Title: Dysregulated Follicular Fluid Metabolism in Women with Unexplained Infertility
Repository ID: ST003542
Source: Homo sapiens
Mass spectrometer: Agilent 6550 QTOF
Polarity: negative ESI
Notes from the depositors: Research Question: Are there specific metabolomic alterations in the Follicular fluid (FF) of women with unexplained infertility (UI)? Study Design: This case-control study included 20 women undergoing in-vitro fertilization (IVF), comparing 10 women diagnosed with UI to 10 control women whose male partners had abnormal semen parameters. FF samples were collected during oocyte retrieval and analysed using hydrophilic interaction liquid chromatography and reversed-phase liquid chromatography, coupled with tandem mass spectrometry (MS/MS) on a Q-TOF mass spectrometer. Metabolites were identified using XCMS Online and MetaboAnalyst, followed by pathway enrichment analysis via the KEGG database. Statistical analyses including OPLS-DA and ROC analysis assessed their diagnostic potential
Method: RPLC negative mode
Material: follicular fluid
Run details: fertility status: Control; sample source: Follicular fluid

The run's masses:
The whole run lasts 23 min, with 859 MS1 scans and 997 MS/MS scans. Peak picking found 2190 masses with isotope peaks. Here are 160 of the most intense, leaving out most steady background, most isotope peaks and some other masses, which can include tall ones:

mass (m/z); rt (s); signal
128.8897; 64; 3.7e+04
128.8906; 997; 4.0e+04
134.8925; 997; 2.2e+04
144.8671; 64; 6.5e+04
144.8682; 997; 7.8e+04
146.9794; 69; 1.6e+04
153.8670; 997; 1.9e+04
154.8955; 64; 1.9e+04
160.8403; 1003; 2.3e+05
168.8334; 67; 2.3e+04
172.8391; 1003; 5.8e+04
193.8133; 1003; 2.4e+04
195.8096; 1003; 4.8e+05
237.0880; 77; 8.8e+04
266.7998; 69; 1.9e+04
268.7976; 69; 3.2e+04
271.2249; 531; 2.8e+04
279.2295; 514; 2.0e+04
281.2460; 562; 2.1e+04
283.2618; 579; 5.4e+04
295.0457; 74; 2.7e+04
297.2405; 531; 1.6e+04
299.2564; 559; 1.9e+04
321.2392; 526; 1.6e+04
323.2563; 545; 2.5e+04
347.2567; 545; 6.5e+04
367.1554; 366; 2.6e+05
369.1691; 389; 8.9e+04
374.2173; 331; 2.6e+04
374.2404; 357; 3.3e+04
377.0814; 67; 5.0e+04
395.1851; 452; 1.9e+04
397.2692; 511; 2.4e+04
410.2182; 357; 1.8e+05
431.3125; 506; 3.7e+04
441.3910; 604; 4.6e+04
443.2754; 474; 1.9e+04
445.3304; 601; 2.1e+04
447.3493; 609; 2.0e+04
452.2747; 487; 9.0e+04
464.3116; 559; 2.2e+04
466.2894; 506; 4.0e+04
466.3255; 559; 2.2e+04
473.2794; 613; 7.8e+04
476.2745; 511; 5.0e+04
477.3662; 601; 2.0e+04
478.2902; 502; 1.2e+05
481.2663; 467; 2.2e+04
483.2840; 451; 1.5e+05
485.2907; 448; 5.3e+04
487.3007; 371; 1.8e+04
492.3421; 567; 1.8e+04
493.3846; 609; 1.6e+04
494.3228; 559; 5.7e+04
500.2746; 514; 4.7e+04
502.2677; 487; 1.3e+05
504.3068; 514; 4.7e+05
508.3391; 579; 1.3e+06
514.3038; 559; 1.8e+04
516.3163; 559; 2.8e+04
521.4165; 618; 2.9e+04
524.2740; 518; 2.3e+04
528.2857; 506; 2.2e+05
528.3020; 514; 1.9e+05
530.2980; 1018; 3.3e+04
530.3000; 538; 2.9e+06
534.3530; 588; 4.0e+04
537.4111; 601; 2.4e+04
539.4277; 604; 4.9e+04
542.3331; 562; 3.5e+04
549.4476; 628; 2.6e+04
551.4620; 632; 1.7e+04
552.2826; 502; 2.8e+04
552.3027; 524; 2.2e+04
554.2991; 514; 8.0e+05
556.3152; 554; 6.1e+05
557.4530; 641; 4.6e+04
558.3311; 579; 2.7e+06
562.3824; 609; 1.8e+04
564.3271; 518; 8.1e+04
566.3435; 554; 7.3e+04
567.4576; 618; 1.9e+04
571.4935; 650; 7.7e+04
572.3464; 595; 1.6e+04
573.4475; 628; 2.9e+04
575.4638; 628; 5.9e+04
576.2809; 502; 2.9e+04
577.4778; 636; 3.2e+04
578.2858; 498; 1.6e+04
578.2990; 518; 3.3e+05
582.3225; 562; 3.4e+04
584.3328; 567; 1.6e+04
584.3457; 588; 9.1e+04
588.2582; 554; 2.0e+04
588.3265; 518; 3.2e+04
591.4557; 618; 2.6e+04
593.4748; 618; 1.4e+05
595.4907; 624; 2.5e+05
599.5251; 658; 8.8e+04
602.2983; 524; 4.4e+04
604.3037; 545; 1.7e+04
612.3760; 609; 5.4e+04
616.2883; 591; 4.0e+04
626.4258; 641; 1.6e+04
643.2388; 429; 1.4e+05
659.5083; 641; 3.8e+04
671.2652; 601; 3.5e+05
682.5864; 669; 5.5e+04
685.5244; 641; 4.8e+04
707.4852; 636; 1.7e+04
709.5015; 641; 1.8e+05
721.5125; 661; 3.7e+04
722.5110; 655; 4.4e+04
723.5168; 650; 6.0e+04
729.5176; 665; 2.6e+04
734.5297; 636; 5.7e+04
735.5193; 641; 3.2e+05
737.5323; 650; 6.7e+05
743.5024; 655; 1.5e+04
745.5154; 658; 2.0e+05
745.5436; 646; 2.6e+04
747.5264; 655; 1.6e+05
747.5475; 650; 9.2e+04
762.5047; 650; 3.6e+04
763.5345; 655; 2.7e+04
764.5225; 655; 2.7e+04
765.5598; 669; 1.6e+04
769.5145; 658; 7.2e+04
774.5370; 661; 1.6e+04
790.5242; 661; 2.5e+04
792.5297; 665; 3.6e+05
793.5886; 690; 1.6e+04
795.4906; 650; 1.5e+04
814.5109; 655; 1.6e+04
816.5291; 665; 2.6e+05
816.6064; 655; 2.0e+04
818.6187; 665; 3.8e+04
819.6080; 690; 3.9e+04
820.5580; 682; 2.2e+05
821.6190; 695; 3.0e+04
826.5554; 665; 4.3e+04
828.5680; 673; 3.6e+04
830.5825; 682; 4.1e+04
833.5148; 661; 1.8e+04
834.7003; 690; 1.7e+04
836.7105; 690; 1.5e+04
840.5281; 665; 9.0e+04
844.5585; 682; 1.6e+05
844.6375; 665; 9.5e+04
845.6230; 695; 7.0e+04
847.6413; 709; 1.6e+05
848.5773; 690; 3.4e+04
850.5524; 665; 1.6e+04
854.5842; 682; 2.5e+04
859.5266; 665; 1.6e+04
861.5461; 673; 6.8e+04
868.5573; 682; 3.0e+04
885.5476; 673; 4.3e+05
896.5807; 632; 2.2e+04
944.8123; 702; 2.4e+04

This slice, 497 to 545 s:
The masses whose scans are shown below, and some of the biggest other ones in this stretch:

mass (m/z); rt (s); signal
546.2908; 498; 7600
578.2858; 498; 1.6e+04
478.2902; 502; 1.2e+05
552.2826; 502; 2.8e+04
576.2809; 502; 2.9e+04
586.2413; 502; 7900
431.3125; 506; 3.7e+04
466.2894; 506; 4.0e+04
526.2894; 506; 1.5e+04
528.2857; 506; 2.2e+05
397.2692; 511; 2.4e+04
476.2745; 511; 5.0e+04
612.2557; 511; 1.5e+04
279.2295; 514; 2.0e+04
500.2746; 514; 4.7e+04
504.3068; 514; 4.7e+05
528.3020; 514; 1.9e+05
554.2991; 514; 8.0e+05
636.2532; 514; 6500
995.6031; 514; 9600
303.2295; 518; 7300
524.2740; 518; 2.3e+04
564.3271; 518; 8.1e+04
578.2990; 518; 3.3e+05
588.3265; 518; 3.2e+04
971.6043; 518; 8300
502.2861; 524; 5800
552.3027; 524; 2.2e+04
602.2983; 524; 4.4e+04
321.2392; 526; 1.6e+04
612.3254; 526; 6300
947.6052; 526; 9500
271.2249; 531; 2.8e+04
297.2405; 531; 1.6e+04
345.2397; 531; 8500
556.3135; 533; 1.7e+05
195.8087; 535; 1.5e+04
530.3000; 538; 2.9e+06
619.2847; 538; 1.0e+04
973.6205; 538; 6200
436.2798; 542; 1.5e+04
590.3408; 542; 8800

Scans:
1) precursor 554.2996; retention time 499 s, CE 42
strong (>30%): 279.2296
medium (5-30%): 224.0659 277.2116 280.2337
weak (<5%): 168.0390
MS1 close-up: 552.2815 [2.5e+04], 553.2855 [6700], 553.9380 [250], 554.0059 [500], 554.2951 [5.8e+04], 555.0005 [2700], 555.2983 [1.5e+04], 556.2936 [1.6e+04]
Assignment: A weak lead: LPC 18:2, C26H50NO7P, [M+Cl]-. A better scan would help confirm this. (p = 0.66).
Peaks: 279.2296 = C18H31O2-

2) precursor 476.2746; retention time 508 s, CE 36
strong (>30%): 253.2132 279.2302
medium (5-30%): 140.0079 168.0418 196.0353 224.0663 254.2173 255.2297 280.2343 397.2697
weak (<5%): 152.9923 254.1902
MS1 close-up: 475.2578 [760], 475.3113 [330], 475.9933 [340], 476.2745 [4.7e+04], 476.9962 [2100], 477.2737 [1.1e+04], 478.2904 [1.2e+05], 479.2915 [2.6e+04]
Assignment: lysophosphatidylethanolamine; LPE 18:2; C23H44NO7P; [M-H]-. The chain is known only by its carbons and double bonds.
Peaks: 168.0418 = C4H11NO4P-; 196.0353 = C5H11NO5P-; 224.0663 = C7H15NO5P-; 254.1902 = C18H24N-; 255.2297 = C16H31O2-; 279.2302 = C18H31O2- (loss of C5H12NO5P)

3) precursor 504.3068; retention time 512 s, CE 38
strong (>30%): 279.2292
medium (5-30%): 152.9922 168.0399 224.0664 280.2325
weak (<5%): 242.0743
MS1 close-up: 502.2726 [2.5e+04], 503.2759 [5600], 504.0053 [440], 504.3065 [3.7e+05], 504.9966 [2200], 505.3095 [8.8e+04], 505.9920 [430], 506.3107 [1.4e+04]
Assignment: Ion C25H47NO7P-, likely [M-H]- of C25H48NO7P; structure open. (p = 0.96). Class: Glycerophospholipids.
Peaks: 224.0664 = C7H15NO5P-; 279.2292 = C18H31O2-
Ranked candidates for C25H48NO7P [M-H]-: CCCCCC=CCC=CCCCCCCCC(=O)OCC(O)COP(=O)(O)OCCN(C)C (in silico): 13%; CCCCCC=CCC=CCCCCCCCC(=O)OC(CO)COP(=O)(O)OCCN(C)C: 13%; something else: 74%

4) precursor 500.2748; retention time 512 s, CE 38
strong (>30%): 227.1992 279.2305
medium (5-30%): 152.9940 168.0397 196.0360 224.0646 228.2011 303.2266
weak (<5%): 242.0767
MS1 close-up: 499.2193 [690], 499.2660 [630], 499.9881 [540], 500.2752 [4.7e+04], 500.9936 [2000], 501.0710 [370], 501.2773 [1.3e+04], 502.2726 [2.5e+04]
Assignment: Best ion formula, uncertain: C23H44NNaO7P-. This ion alone may not settle the call. (p = 0.56).
Peaks: 224.0646 = C5H16NNaO5P-; 227.1992 = C14H27O2-; 279.2305 = C18H31O2-; 303.2266 = C18H32NaO2- (loss of C5H12NO5P)

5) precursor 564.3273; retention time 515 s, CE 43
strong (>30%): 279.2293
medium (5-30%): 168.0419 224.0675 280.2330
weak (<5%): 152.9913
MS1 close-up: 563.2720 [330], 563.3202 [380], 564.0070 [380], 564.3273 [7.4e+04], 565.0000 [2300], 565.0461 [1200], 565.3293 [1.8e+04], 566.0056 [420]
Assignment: This mass peaks at the same time as that of scan 1, and together they fit one molecule, C26H50NO7P, as [M+Cl]- there and [M+HCOO]- here. A weak lead: LPC 18:2, C26H50NO7P, [M+HCOO]-. (p = 0.53).
Peaks: 168.0419 = C4H11NO4P-; 224.0675 = C7H15NO5P-; 279.2293 = C18H31O2-

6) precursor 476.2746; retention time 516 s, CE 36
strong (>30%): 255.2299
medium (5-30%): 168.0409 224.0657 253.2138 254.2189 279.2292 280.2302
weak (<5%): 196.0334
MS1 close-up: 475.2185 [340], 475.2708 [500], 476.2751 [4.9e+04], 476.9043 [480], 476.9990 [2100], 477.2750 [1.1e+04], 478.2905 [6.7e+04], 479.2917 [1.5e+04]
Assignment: Level 3: LPE 18:2 | C23H44NO7P | [M-H]-.
Peaks: 168.0409 = C4H11NO4P-; 253.2138 = C16H29O2-; 255.2299 = C16H31O2-; 279.2292 = C18H31O2- (loss of C5H12NO5P)

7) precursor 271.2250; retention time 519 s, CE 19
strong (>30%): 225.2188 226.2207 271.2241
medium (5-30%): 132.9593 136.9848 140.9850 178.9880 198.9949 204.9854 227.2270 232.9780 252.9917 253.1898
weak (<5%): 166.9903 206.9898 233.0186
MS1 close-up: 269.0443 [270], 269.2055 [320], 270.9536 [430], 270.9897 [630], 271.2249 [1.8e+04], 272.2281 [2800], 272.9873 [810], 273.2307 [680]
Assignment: Best ion formula, uncertain: C16H31O3-.

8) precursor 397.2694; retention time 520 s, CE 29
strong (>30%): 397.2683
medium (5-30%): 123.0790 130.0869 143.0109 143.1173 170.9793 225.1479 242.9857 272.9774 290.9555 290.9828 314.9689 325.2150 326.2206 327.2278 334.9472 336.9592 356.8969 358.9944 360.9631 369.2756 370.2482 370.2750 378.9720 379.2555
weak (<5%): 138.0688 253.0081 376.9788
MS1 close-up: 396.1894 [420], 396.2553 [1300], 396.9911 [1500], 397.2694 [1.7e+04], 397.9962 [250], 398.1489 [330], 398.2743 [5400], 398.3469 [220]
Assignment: Neutral losses: CO to 369.2756.

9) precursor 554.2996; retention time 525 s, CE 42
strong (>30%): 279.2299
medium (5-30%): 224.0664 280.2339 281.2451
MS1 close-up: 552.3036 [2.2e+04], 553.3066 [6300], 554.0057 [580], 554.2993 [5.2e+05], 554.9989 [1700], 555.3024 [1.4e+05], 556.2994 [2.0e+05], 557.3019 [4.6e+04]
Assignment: Unassigned.

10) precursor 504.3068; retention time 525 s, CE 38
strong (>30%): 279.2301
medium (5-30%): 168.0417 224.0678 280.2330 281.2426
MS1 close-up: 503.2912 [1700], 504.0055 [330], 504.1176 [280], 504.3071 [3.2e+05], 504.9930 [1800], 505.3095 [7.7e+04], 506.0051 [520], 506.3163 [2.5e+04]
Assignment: Ion C25H47NO7P-, likely [M-H]- of C25H48NO7P; structure open. (p = 0.96). Class: Glycerophospholipids.
Peaks: 168.0417 = C4H11NO4P-; 224.0678 = C7H15NO5P-; 279.2301 = C18H31O2-
Ranked candidates for C25H48NO7P [M-H]-: CCCCCC=CCC=CCCCCCCCC(=O)OCC(O)COP(=O)(O)OCCN(C)C (in silico): 13%; CCCCCC=CCC=CCCCCCCCC(=O)OC(CO)COP(=O)(O)OCCN(C)C: 13%; something else: 74%

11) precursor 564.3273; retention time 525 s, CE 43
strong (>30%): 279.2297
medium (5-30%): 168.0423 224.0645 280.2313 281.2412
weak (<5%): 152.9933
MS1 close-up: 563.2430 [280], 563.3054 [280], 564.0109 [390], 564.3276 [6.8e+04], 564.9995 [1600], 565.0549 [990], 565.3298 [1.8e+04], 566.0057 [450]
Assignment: This mass peaks at the same time as that of scan 1, and together they fit one molecule, C26H50NO7P, as [M+Cl]- there and [M+HCOO]- here. A weak lead: LPC 18:2, C26H50NO7P, [M+HCOO]-. (p = 0.53).
Peaks: 168.0423 = C4H11NO4P-; 279.2297 = C18H31O2-

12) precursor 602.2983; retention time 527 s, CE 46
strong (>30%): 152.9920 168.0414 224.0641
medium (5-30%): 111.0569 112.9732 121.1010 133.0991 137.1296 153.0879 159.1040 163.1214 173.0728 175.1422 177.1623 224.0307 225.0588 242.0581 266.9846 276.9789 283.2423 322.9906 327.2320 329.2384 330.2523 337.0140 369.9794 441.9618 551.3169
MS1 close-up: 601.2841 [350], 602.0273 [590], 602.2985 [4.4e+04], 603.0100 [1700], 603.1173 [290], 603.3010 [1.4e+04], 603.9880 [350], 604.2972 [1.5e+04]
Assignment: No annotation.

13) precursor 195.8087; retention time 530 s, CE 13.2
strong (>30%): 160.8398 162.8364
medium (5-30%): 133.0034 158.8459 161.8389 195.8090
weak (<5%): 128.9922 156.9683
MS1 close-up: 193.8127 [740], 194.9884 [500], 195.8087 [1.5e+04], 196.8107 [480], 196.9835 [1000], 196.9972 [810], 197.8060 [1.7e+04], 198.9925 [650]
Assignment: Likely inorganic or metal-containing ion. (p = 0.80)

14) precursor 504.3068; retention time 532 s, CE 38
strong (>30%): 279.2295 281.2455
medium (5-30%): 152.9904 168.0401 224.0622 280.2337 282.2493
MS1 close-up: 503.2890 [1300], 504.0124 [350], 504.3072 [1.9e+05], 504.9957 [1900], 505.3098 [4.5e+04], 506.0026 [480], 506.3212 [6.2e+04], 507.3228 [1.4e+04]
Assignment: Ion C25H47NO7P-, likely [M-H]- of C25H48NO7P; structure open. (p = 0.92). Class: Glycerophospholipids. A better scan would help confirm this.
Peaks: 279.2295 = C18H31O2-; 281.2455 = C18H33O2-
Ranked candidates for C25H48NO7P [M-H]-: CCCCCC=CCC=CCCCCCCCC(=O)OCC(O)COP(=O)(O)OCCN(C)C (in silico): 12%; CCCCCC=CCC=CCCCCCCCC(=O)OC(CO)COP(=O)(O)OCCN(C)C: 12%; something else: 76%

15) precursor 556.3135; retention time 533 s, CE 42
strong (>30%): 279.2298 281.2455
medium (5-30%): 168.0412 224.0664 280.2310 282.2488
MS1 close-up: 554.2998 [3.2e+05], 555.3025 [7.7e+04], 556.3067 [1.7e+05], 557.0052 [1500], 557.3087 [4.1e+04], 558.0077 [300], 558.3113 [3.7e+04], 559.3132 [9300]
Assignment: A weak lead: LPC 18:1, C26H52NO7P, [M+Cl]-. (p = 0.66).
Peaks: 279.2298 = C18H31O2-; 281.2455 = C18H33O2-

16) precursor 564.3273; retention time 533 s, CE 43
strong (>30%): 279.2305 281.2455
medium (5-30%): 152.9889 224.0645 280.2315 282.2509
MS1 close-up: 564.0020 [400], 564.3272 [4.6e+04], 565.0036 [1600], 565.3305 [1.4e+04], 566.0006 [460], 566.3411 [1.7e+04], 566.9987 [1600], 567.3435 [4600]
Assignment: This mass peaks at the same time as that of scan 1, and together they fit one molecule, C26H50NO7P, as [M+Cl]- there and [M+HCOO]- here. The ion is then C27H51NO9P-.
Peaks: 279.2305 = C18H31O2-; 281.2455 = C18H33O2-

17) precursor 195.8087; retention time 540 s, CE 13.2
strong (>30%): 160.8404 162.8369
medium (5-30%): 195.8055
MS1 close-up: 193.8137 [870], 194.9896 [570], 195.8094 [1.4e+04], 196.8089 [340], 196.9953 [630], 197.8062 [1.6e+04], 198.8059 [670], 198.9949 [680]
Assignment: Likely inorganic or metal-containing ion. (p = 0.80)

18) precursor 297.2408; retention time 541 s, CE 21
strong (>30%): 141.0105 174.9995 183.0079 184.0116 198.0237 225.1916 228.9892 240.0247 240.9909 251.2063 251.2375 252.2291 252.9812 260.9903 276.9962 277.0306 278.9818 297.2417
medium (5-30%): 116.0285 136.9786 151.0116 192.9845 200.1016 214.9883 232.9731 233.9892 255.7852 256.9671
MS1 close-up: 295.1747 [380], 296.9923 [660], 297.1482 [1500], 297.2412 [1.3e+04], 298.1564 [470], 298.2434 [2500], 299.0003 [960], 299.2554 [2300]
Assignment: Best ion formula, uncertain: C18H33O3-. Much of the strong signal is not assigned to this ion.

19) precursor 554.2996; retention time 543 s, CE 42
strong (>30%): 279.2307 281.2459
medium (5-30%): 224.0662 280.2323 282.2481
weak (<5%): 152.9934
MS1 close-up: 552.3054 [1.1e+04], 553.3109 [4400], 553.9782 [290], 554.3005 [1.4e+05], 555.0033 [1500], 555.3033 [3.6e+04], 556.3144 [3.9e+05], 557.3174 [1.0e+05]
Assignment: Unassigned.

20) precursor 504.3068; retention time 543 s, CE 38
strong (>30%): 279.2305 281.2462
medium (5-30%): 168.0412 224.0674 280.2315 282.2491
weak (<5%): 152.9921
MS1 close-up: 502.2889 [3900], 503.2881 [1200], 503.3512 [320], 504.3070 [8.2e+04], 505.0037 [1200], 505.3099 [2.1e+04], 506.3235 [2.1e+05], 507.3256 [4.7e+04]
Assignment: Ion C25H47NO7P-, likely [M-H]- of C25H48NO7P; structure open. (p = 0.91). Class: Glycerophospholipids. A better scan would help confirm this.
Peaks: 168.0412 = C4H11NO4P-; 224.0674 = C7H15NO5P-; 279.2305 = C18H31O2-; 281.2462 = C18H33O2-
Ranked candidates for C25H48NO7P [M-H]-: CCCCCC=CCC=CCCCCCCCC(=O)OCC(O)COP(=O)(O)OCCN(C)C (in silico): 13%; CCCCCC=CCC=CCCCCCCCC(=O)OC(CO)COP(=O)(O)OCCN(C)C: 5%; something else: 82%

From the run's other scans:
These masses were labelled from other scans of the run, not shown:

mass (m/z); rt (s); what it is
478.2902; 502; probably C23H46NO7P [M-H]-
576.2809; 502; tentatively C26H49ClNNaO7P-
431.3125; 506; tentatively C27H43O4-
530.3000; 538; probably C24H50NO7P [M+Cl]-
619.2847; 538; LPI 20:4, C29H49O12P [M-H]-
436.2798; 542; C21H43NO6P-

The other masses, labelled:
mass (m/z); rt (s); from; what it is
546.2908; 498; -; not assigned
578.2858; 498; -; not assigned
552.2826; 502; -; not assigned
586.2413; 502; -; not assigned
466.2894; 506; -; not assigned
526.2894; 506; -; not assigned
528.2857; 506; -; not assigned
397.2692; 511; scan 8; not assigned
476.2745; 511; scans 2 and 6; LPE 18:2, C23H44NO7P [M-H]-
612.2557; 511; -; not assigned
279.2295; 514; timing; probably an in-source fragment of the molecule that gives 476.2745 (LPE 18:2)
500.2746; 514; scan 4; tentatively C23H44NNaO7P-
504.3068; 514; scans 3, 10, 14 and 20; probably C25H48NO7P [M-H]-
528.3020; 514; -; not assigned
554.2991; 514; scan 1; tentatively LPC 18:2, C26H50NO7P [M+Cl]-
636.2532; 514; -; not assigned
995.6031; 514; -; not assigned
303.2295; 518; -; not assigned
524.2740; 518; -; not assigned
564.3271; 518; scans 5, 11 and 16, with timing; probably [M+HCOO]- of the molecule that gives 554.2991 (tentatively LPC 18:2)
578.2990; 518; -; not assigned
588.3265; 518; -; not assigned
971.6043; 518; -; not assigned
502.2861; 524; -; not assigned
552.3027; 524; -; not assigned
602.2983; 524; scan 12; not assigned
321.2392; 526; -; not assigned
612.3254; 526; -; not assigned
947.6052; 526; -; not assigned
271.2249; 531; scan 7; tentatively C16H31O3-
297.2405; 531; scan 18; tentatively C18H33O3- (the spectrum may be mixed)
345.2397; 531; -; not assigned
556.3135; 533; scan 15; tentatively LPC 18:1, C26H52NO7P [M+Cl]-
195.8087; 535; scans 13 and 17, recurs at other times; probably an inorganic or metal-containing ion (perhaps background, or a peak's tail)
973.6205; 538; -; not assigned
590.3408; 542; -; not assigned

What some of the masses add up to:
- At 511 s, 2 masses probably come from one molecule, LPE 18:2 (C23H44NO7P): 476.2745 [M-H]- and 279.2295 fragment.
- At 514 s, 2 masses probably come from one molecule, tentatively LPC 18:2 (C26H50NO7P): 554.2991 [M+Cl]- and 564.3271 [M+HCOO]-.